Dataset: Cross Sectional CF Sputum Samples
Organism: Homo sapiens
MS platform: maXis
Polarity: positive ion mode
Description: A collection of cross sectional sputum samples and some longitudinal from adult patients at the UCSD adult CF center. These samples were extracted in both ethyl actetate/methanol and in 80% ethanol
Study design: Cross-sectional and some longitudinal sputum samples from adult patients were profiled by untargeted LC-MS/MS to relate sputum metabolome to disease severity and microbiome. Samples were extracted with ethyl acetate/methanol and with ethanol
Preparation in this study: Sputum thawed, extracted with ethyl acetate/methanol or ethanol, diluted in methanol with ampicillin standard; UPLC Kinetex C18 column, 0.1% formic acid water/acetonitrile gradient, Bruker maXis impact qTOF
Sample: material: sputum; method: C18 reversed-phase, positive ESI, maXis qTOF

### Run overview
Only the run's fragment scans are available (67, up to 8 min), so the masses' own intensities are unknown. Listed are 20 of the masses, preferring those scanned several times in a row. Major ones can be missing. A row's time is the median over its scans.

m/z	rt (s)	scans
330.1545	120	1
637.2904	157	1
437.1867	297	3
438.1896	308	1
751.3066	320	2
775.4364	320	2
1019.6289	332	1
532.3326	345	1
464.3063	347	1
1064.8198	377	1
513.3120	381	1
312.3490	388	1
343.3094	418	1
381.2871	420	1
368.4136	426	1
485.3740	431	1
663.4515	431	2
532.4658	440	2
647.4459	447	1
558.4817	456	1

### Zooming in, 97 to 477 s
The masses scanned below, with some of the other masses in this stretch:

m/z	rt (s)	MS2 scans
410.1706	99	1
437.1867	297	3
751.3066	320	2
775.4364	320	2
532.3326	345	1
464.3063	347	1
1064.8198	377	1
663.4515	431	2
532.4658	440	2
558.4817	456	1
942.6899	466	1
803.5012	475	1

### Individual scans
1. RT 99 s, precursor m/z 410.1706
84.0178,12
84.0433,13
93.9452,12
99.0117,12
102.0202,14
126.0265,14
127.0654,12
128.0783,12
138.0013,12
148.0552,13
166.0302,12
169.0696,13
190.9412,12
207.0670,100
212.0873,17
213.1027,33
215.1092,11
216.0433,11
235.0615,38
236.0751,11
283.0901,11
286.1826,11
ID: Tentative composition C22H24N3O5+. Estimated probability 0.52.
Assigned peaks:
- 235.0615: C12H11O5+
- 213.1027: C13H13N2O+
- 207.0670: C14H9NO+•
- 84.0433: C4H6NO+

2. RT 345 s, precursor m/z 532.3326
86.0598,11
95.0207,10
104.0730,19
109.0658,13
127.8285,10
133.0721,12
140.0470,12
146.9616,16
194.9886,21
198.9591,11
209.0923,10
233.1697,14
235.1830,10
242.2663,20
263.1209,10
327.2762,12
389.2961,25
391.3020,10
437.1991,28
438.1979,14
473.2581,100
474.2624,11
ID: Mass differences fit C3H9N to 473.2581. Small ions: 109.0658 C7H9O+, 86.0598 C4H8NO+. Formula: undetermined. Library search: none.

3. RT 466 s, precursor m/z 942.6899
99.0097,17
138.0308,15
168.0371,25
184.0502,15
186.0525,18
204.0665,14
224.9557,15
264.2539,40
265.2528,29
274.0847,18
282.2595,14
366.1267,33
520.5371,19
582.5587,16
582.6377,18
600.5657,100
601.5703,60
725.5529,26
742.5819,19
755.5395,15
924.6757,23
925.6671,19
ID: Likely the lipid Hex2Cer 40:3;O2 (C52H95NO13, [M+H]+). Estimated probability 0.76.
Assigned peaks:
- 925.6671: C52H93O13+ (NH3 lost)
- 924.6757: C52H94NO12+ (H2O lost)
- 742.5819: C42H80NO9+
- 725.5529: C42H77O9+
- 582.5587: C40H72NO+
- 274.0847: C18H12NO2+
- 265.2528: C18H33O+
- 204.0665: C11H10NO3+
- 186.0525: C8H10O5+•
- 138.0308: C7H6O3+•

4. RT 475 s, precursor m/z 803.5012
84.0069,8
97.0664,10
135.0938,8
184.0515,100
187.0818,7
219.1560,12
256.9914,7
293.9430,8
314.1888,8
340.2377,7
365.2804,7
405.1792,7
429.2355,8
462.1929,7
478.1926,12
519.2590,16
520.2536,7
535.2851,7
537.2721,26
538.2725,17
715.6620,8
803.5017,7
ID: Tentative composition C44H77KO8P+. Another ion of the same compound would help confirm this. Estimated probability 0.61.
Assigned peaks:
- 803.5017: C44H77KO8P+ precursor
- 537.2721: C27H47KO6P+
- 535.2851: C29H44O7P+
- 184.0515: C12H8O2+•

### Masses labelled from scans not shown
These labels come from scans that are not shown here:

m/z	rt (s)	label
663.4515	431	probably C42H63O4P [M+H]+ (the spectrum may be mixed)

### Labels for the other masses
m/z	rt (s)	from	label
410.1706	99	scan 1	tentatively C22H24N3O5+
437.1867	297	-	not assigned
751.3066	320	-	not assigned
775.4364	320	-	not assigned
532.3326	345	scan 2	not assigned
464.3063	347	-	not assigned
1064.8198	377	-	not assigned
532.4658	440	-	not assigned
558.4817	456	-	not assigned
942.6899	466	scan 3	likely Hex2Cer 40:3;O2, C52H95NO13 [M+H]+
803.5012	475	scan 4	tentatively C44H77KO8P+